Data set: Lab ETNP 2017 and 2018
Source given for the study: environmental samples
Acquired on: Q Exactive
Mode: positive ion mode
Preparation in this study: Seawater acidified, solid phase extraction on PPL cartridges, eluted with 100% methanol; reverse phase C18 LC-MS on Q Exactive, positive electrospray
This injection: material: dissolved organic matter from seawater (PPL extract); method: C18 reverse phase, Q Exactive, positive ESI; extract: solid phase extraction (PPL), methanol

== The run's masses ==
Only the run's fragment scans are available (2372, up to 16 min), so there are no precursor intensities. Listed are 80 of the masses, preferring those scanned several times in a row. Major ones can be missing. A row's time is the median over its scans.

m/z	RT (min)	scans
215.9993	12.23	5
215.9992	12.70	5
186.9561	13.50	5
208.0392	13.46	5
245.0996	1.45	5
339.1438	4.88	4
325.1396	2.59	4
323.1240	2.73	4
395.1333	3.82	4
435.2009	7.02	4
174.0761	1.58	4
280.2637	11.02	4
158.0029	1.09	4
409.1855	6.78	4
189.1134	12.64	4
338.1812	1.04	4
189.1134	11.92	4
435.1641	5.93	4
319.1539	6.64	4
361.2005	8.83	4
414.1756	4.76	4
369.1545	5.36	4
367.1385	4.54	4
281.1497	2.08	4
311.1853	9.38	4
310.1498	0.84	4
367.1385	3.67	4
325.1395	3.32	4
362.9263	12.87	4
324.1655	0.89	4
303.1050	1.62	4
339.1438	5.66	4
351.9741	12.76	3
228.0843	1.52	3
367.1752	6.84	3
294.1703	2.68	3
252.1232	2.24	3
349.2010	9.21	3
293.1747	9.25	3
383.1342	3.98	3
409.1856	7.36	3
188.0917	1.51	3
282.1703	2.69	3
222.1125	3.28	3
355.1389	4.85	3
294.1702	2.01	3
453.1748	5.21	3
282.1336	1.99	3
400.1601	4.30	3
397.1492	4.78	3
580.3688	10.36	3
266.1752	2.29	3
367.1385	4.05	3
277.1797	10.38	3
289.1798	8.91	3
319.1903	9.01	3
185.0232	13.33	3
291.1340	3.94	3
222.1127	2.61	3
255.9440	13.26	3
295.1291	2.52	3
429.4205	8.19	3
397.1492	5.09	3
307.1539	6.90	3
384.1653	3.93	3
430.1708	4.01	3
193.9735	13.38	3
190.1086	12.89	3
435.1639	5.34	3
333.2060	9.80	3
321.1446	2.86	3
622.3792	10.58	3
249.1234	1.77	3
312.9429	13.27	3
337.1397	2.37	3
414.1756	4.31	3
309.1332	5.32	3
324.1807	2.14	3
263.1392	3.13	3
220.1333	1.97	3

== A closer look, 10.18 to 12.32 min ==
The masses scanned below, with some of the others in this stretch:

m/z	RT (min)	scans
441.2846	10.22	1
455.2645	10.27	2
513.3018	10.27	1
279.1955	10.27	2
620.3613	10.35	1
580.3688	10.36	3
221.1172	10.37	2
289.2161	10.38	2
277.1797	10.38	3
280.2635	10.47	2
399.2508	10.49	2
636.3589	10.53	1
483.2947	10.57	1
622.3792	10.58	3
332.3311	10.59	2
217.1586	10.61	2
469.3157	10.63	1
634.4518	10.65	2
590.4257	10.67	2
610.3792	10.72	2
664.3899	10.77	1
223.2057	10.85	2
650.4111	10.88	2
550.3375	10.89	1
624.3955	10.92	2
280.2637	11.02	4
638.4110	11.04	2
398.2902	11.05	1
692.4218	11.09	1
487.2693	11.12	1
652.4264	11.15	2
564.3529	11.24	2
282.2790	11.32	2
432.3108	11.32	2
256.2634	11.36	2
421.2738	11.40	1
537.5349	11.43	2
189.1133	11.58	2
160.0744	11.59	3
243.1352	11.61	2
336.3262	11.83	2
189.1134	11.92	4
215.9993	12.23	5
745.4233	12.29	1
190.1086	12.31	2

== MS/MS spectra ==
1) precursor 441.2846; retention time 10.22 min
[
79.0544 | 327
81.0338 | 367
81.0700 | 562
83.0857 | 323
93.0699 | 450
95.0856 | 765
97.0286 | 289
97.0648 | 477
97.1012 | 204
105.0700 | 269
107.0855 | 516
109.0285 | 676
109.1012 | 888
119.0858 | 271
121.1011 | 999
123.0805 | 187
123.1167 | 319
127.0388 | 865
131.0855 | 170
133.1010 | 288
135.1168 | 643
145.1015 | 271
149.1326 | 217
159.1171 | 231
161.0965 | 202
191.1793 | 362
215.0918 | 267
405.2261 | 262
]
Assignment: Small ions: 159.1171 C12H15+, 149.1326 C11H17+, 135.1168 C10H15+, 133.1010 C10H13+, 131.0855 C10H11+, 127.0388 C6H7O3+, 123.1167 C9H15+, 123.0805 C8H11O+, 121.1011 C9H13+, 119.0858 C9H11+, 109.1012 C8H13+, 109.0285 C6H5O2+, 107.0855 C8H11+, 105.0700 C8H9+, 97.1012 C7H13+, 97.0648 C6H9O+, 97.0286 C5H5O2+, 95.0856 C7H11+, 93.0699 C7H9+, 83.0857 C6H11+, 81.0700 C6H9+, 81.0338 C5H5O+, 79.0544 C6H7+. No confident formula. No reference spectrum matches.

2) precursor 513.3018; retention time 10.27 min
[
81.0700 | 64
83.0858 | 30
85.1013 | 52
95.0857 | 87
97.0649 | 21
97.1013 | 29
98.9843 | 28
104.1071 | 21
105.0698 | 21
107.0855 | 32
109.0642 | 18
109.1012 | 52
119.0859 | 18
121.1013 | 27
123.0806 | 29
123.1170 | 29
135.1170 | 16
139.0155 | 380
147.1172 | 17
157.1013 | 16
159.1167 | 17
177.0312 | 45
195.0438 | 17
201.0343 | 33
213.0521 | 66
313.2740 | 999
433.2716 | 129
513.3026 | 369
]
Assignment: Small ions: 109.1012 C8H13+, 95.0857 C7H11+, 85.1013 C6H13+, 81.0700 C6H9+. No confident formula. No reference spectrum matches.

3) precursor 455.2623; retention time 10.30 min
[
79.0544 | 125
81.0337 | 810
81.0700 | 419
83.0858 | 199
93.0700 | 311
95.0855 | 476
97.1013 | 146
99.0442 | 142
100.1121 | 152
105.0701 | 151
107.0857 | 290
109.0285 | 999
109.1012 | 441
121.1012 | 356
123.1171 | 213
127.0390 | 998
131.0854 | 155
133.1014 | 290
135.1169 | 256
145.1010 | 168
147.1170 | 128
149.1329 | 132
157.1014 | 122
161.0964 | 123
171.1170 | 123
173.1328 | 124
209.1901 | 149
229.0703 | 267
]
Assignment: Likely formula C22H40O8 ([M+Na]+, ion C22H40NaO8+). This scan alone may not settle the call. (p = 0.89).
Fragment ions:
  229.0703 C10H13O6+
  209.1901 C14H25O+
  173.1328 C13H17+
  171.1170 C13H15+
  161.0964 C11H13O+
  157.1014 C12H13+
  149.1329 C11H17+
  147.1170 C11H15+
  135.1169 C10H15+
  133.1014 C10H13+
  131.0854 C10H11+
  127.0390 C6H7O3+
  123.1171 C9H15+
  121.1012 C9H13+
  109.1012 C8H13+
  109.0285 C6H5O2+
  107.0857 C8H11+
  105.0701 C8H9+
  99.0442 C5H7O2+
  97.1013 C7H13+
  95.0855 C7H11+
  93.0700 C7H9+
  83.0858 C6H11+
  81.0700 C6H9+
  81.0337 C5H5O+
  79.0544 C6H7+

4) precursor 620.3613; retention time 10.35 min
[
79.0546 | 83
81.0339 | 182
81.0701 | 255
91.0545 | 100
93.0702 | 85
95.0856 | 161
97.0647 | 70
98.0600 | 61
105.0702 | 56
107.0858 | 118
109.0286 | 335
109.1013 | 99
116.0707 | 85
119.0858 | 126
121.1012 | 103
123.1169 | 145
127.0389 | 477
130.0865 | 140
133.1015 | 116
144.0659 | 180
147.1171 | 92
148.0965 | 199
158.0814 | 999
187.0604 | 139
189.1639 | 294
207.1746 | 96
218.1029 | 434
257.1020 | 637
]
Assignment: Small ions: 158.0814 C7H12NO3+, 148.0965 C6H14NO3+, 147.1171 C11H15+, 144.0659 C6H10NO3+, 133.1015 C10H13+, 130.0865 C6H12NO2+, 127.0389 C6H7O3+, 123.1169 C9H15+, 121.1012 C9H13+, 119.0858 C9H11+, 116.0707 C5H10NO2+, 109.1013 C8H13+, 109.0286 C6H5O2+, 107.0858 C8H11+, 105.0702 C8H9+, 98.0600 C5H8NO+, 97.0647 C6H9O+, 95.0856 C7H11+, 93.0702 C7H9+, 91.0545 C7H7+, 81.0701 C6H9+, 81.0339 C5H5O+, 79.0546 C6H7+. No confident formula. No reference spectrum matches.

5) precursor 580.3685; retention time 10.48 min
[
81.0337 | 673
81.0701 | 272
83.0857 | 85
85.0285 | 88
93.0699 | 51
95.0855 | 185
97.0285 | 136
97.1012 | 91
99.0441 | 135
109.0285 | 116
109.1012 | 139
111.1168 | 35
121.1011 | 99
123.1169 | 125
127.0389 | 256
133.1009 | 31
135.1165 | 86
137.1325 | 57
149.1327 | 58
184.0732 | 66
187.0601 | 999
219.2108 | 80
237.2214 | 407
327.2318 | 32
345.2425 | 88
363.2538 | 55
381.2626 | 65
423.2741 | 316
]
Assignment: Likely formula C28H50O11 ([M+NH4]+, ion C28H54NO11+). This scan alone may not settle the call. (p = 0.91).
Fragment ions:
  237.2214 C16H29O+
  219.2108 C16H27+
  187.0601 C8H11O5+
  149.1327 C11H17+
  137.1325 C10H17+
  135.1165 C10H15+
  127.0389 C6H7O3+
  123.1169 C9H15+
  121.1011 C9H13+
  109.1012 C8H13+
  109.0285 C6H5O2+
  99.0441 C5H7O2+
  97.1012 C7H13+
  97.0285 C5H5O2+
  95.0855 C7H11+
  93.0699 C7H9+
  85.0285 C4H5O2+
  83.0857 C6H11+
  81.0701 C6H9+
  81.0337 C5H5O+

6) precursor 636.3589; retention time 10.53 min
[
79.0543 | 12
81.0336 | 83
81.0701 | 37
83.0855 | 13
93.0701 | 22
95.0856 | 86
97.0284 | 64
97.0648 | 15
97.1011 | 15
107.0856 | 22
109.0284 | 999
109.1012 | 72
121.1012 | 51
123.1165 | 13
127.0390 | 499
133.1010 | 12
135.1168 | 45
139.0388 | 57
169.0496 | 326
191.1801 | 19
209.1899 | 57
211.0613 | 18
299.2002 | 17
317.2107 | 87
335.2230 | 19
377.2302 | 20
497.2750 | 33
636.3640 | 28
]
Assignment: Likely formula C30H50O13 ([M+NH4]+, ion C30H54NO13+). (p = 0.86).
Fragment ions:
  636.3640 C30H54NO13+ (precursor)
  317.2107 C20H29O3+
  209.1899 C14H25O+
  169.0496 C8H9O4+
  139.0388 C7H7O3+
  135.1168 C10H15+
  127.0390 C6H7O3+
  121.1012 C9H13+
  109.1012 C8H13+
  109.0284 C6H5O2+
  97.0284 C5H5O2+
  95.0856 C7H11+
  81.0336 C5H5O+

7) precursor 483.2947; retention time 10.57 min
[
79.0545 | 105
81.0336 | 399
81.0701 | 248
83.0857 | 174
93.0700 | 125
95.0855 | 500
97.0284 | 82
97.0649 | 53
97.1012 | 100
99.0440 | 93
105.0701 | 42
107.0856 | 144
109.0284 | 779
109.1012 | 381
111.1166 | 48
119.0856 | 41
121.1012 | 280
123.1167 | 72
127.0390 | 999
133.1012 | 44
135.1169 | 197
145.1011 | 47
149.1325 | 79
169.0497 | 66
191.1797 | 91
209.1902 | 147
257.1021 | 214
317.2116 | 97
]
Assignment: Candidate ion formulas, none certain: C26H43O8+ 0.82. If C26H43O8+: assigned ions: 317.2116 C20H29O3+, 257.1021 C12H17O6+, 209.1902 C14H25O+, 191.1797 C14H23+, 169.0497 C8H9O4+, 149.1325 C11H17+, 135.1169 C10H15+, 133.1012 C10H13+, 127.0390 C6H7O3+, 123.1167 C9H15+, 121.1012 C9H13+, 119.0856 C9H11+, 111.1166 C8H15+, 109.1012 C8H13+, 109.0284 C6H5O2+, 107.0856 C8H11+, 105.0701 C8H9+, 99.0440 C5H7O2+, 97.1012 C7H13+, 97.0649 C6H9O+, 97.0284 C5H5O2+, 95.0855 C7H11+, 93.0700 C7H9+, 83.0857 C6H11+, 81.0701 C6H9+, 81.0336 C5H5O+, 79.0545 C6H7+. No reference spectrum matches.

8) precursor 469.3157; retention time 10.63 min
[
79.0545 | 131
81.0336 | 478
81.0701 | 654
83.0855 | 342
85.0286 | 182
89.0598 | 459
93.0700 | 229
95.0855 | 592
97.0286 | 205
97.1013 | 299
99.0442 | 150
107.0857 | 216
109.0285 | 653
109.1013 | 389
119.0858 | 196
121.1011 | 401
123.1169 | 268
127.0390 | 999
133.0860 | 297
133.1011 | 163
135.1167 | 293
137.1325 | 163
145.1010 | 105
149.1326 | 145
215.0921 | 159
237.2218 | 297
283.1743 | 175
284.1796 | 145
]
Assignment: Ion formula probably C26H45O7+. (p = 0.65).
Fragment ions:
  237.2218 C16H29O+
  215.0921 C10H15O5+
  149.1326 C11H17+
  137.1325 C10H17+
  135.1167 C10H15+
  133.1011 C10H13+
  127.0390 C6H7O3+
  123.1169 C9H15+
  121.1011 C9H13+
  119.0858 C9H11+
  109.1013 C8H13+
  109.0285 C6H5O2+
  107.0857 C8H11+
  99.0442 C5H7O2+
  97.1013 C7H13+
  97.0286 C5H5O2+
  95.0855 C7H11+
  93.0700 C7H9+
  85.0286 C4H5O2+
  83.0855 C6H11+
  81.0701 C6H9+
  81.0336 C5H5O+
  79.0545 C6H7+
Chance of each structure for C26H44O7 [M+H]+:
  CC1(C)CC(OC2OC(CO)C(O)C(O)C2O)CC2(C)C1CCC13CC(CCC12)C(C)(O)C3: 0.20
  CCC=CCC=CCC=CCCCCCCCC(=O)OCC1OC(OCC)C(O)C(O)C1O: 0.09
  not listed: 0.71

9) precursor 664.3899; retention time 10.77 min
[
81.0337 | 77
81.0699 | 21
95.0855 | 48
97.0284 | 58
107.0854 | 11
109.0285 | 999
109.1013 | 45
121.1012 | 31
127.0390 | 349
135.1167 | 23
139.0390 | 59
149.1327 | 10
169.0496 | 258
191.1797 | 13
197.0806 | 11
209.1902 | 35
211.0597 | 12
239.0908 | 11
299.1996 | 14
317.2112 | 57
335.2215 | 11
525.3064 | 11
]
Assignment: Likely formula C32H54O13 ([M+NH4]+, ion C32H58NO13+). (p = 0.89).
Fragment ions:
  317.2112 C20H29O3+
  169.0496 C8H9O4+
  139.0390 C7H7O3+
  127.0390 C6H7O3+
  109.1013 C8H13+
  109.0285 C6H5O2+
  97.0284 C5H5O2+
  95.0855 C7H11+
  81.0337 C5H5O+

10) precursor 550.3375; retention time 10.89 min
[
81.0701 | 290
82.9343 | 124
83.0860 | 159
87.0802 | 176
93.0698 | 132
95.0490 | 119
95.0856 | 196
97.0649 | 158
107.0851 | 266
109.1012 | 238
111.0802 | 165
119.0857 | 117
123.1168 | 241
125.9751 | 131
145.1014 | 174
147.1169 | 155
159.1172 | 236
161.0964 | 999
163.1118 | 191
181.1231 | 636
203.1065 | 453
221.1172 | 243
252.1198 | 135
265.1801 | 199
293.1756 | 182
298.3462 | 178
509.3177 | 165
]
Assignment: Ion formula probably C30H48NO8+. (p = 0.81).
Fragment ions:
  293.1756 C17H25O4+
  265.1801 C16H25O3+
  221.1172 C13H17O3+
  203.1065 C13H15O2+
  181.1231 C11H17O2+
  163.1118 C11H15O+
  161.0964 C11H13O+
  159.1172 C12H15+
  147.1169 C11H15+
  123.1168 C9H15+
  119.0857 C9H11+
  111.0802 C7H11O+
  109.1012 C8H13+
  107.0851 C8H11+
  97.0649 C6H9O+
  95.0856 C7H11+
  95.0490 C6H7O+
  93.0698 C7H9+
  87.0802 C5H11O+
  83.0860 C6H11+
  81.0701 C6H9+

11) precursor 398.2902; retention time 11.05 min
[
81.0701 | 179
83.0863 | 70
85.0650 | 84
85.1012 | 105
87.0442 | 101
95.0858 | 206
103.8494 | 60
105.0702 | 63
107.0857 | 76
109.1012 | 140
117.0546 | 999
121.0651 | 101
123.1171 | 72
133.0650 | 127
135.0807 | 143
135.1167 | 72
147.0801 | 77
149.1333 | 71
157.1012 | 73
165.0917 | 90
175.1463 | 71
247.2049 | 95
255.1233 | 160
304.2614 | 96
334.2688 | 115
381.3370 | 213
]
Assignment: Ion formula probably C22H40NO5+. (p = 0.80).
Fragment ions:
  255.1233 C13H19O5+
  247.2049 C17H27O+
  165.0917 C10H13O2+
  157.1012 C12H13+
  149.1333 C11H17+
  147.0801 C10H11O+
  135.1167 C10H15+
  135.0807 C9H11O+
  133.0650 C9H9O+
  123.1171 C9H15+
  121.0651 C8H9O+
  117.0546 C5H9O3+
  109.1012 C8H13+
  107.0857 C8H11+
  105.0702 C8H9+
  95.0858 C7H11+
  87.0442 C4H7O2+
  85.1012 C6H13+
  85.0650 C5H9O+
  83.0863 C6H11+
  81.0701 C6H9+

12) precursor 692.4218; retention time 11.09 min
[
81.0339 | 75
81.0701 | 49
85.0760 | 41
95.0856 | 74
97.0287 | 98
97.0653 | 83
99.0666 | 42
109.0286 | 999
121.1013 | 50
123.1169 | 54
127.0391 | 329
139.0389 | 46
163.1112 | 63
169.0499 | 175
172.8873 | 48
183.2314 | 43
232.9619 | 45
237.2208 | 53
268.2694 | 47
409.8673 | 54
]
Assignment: Ion formula probably C34H62NO13+. (p = 0.51).
Fragment ions:
  237.2208 C16H29O+
  169.0499 C8H9O4+
  163.1112 C11H15O+
  139.0389 C7H7O3+
  127.0391 C6H7O3+
  123.1169 C9H15+
  121.1013 C9H13+
  109.0286 C6H5O2+
  97.0653 C6H9O+
  97.0287 C5H5O2+
  95.0856 C7H11+
  81.0701 C6H9+
  81.0339 C5H5O+

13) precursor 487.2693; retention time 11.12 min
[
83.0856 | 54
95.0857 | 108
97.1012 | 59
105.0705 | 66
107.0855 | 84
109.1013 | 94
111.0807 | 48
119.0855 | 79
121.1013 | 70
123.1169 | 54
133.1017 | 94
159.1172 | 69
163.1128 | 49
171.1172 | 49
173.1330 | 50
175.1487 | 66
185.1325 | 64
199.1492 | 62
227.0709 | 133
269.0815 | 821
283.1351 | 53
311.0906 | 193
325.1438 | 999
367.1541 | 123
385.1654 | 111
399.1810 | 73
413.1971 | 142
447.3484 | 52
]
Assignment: Likely formula C28H38O7 ([M+H]+, ion C28H39O7+). (p = 0.75).
Fragment ions:
  413.1971 C24H29O6+
  399.1810 C23H27O6+
  385.1654 C22H25O6+
  325.1438 C20H21O4+
  269.0815 C16H13O4+
  227.0709 C14H11O3+
  199.1492 C15H19+
  185.1325 C14H17+
  175.1487 C13H19+
  173.1330 C13H17+
  171.1172 C13H15+
  163.1128 C11H15O+
  159.1172 C12H15+
  133.1017 C10H13+
  123.1169 C9H15+
  121.1013 C9H13+
  119.0855 C9H11+
  111.0807 C7H11O+
  109.1013 C8H13+
  107.0855 C8H11+
  105.0705 C8H9+
  97.1012 C7H13+
  95.0857 C7H11+
  83.0856 C6H11+

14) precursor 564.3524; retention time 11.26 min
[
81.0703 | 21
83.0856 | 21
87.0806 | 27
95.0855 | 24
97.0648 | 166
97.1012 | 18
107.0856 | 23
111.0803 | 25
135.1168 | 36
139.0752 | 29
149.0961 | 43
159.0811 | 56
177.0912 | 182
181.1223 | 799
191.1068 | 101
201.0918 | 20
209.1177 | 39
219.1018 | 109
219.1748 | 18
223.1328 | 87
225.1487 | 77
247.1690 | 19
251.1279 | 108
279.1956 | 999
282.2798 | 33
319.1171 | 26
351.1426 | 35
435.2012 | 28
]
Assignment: Likely formula C31H46O8 ([M+NH4]+, ion C31H50NO8+). (p = 0.71).
Fragment ions:
  279.1956 C17H27O3+
  251.1279 C14H19O4+
  225.1487 C13H21O3+
  223.1328 C13H19O3+
  219.1018 C13H15O3+
  191.1068 C12H15O2+
  181.1223 C11H17O2+
  177.0912 C11H13O2+
  159.0811 C11H11O+
  149.0961 C10H13O+
  97.0648 C6H9O+

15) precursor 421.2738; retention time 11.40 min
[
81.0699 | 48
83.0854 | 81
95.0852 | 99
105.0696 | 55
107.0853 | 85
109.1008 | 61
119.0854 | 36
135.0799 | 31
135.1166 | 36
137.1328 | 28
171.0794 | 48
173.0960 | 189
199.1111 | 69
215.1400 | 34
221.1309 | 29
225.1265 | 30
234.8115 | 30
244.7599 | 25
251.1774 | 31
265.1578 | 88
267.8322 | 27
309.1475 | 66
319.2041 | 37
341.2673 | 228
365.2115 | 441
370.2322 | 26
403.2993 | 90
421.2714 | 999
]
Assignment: Mass differences fit C4H8 to 365.2115. Small ions: 137.1328 C10H17+, 135.1166 C10H15+, 119.0854 C9H11+, 109.1008 C8H13+, 107.0853 C8H11+, 105.0696 C8H9+, 95.0852 C7H11+, 83.0854 C6H11+, 81.0699 C6H9+. No confident formula. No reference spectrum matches.

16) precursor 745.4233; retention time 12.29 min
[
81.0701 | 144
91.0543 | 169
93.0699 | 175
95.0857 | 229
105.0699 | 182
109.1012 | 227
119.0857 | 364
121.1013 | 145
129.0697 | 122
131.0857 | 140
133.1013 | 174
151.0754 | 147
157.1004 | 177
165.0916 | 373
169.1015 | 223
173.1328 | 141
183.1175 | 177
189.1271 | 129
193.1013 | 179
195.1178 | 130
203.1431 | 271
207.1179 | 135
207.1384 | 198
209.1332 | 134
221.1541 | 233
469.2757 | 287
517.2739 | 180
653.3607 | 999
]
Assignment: Small ions: 173.1328 C13H17+, 169.1015 C13H13+, 165.0916 C10H13O2+, 151.0754 C9H11O2+, 133.1013 C10H13+, 131.0857 C10H11+, 129.0697 C10H9+, 121.1013 C9H13+, 119.0857 C9H11+, 109.1012 C8H13+, 105.0699 C8H9+, 95.0857 C7H11+, 93.0699 C7H9+, 91.0543 C7H7+, 81.0701 C6H9+. Candidate ion formulas, none certain: C35H61N4O13+ 0.10. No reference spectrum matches.

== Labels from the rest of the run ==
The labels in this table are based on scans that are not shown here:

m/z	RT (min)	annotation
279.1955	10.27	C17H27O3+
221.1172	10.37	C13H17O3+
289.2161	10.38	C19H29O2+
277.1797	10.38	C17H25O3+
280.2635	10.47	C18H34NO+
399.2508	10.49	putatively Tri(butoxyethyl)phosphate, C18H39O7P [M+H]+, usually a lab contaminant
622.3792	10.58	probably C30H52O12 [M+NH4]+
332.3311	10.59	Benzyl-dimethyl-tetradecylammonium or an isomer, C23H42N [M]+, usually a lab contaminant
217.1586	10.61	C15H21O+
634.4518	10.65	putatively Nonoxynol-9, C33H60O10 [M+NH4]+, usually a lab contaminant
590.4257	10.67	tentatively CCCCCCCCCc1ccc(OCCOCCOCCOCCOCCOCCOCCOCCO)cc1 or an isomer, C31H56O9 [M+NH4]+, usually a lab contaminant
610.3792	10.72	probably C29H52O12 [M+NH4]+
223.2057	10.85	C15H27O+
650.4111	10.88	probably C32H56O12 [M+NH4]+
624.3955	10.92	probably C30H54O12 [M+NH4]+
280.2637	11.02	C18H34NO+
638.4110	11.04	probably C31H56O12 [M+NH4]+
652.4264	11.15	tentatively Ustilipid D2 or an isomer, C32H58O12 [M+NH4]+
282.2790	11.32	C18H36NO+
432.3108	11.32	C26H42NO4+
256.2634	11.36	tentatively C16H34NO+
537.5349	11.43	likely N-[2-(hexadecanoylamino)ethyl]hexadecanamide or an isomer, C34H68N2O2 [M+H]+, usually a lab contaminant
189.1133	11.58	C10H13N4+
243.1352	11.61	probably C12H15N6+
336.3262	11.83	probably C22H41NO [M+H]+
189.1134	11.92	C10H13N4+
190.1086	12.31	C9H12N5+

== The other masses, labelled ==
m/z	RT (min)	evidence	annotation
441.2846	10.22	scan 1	not assigned
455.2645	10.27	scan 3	probably C22H40O8 [M+Na]+
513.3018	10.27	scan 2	not assigned
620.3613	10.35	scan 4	not assigned
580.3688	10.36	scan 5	probably C28H50O11 [M+NH4]+
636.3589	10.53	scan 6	probably C30H50O13 [M+NH4]+
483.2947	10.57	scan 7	not assigned
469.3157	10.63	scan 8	tentatively C26H45O7+
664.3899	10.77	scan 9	probably C32H54O13 [M+NH4]+
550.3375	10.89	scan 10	tentatively C30H48NO8+
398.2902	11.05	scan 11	tentatively C22H40NO5+
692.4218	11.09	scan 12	tentatively C34H62NO13+
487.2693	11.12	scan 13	probably C28H38O7 [M+H]+
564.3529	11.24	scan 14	probably C31H46O8 [M+NH4]+
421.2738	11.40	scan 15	not assigned
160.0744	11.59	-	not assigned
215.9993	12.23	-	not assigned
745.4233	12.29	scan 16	not assigned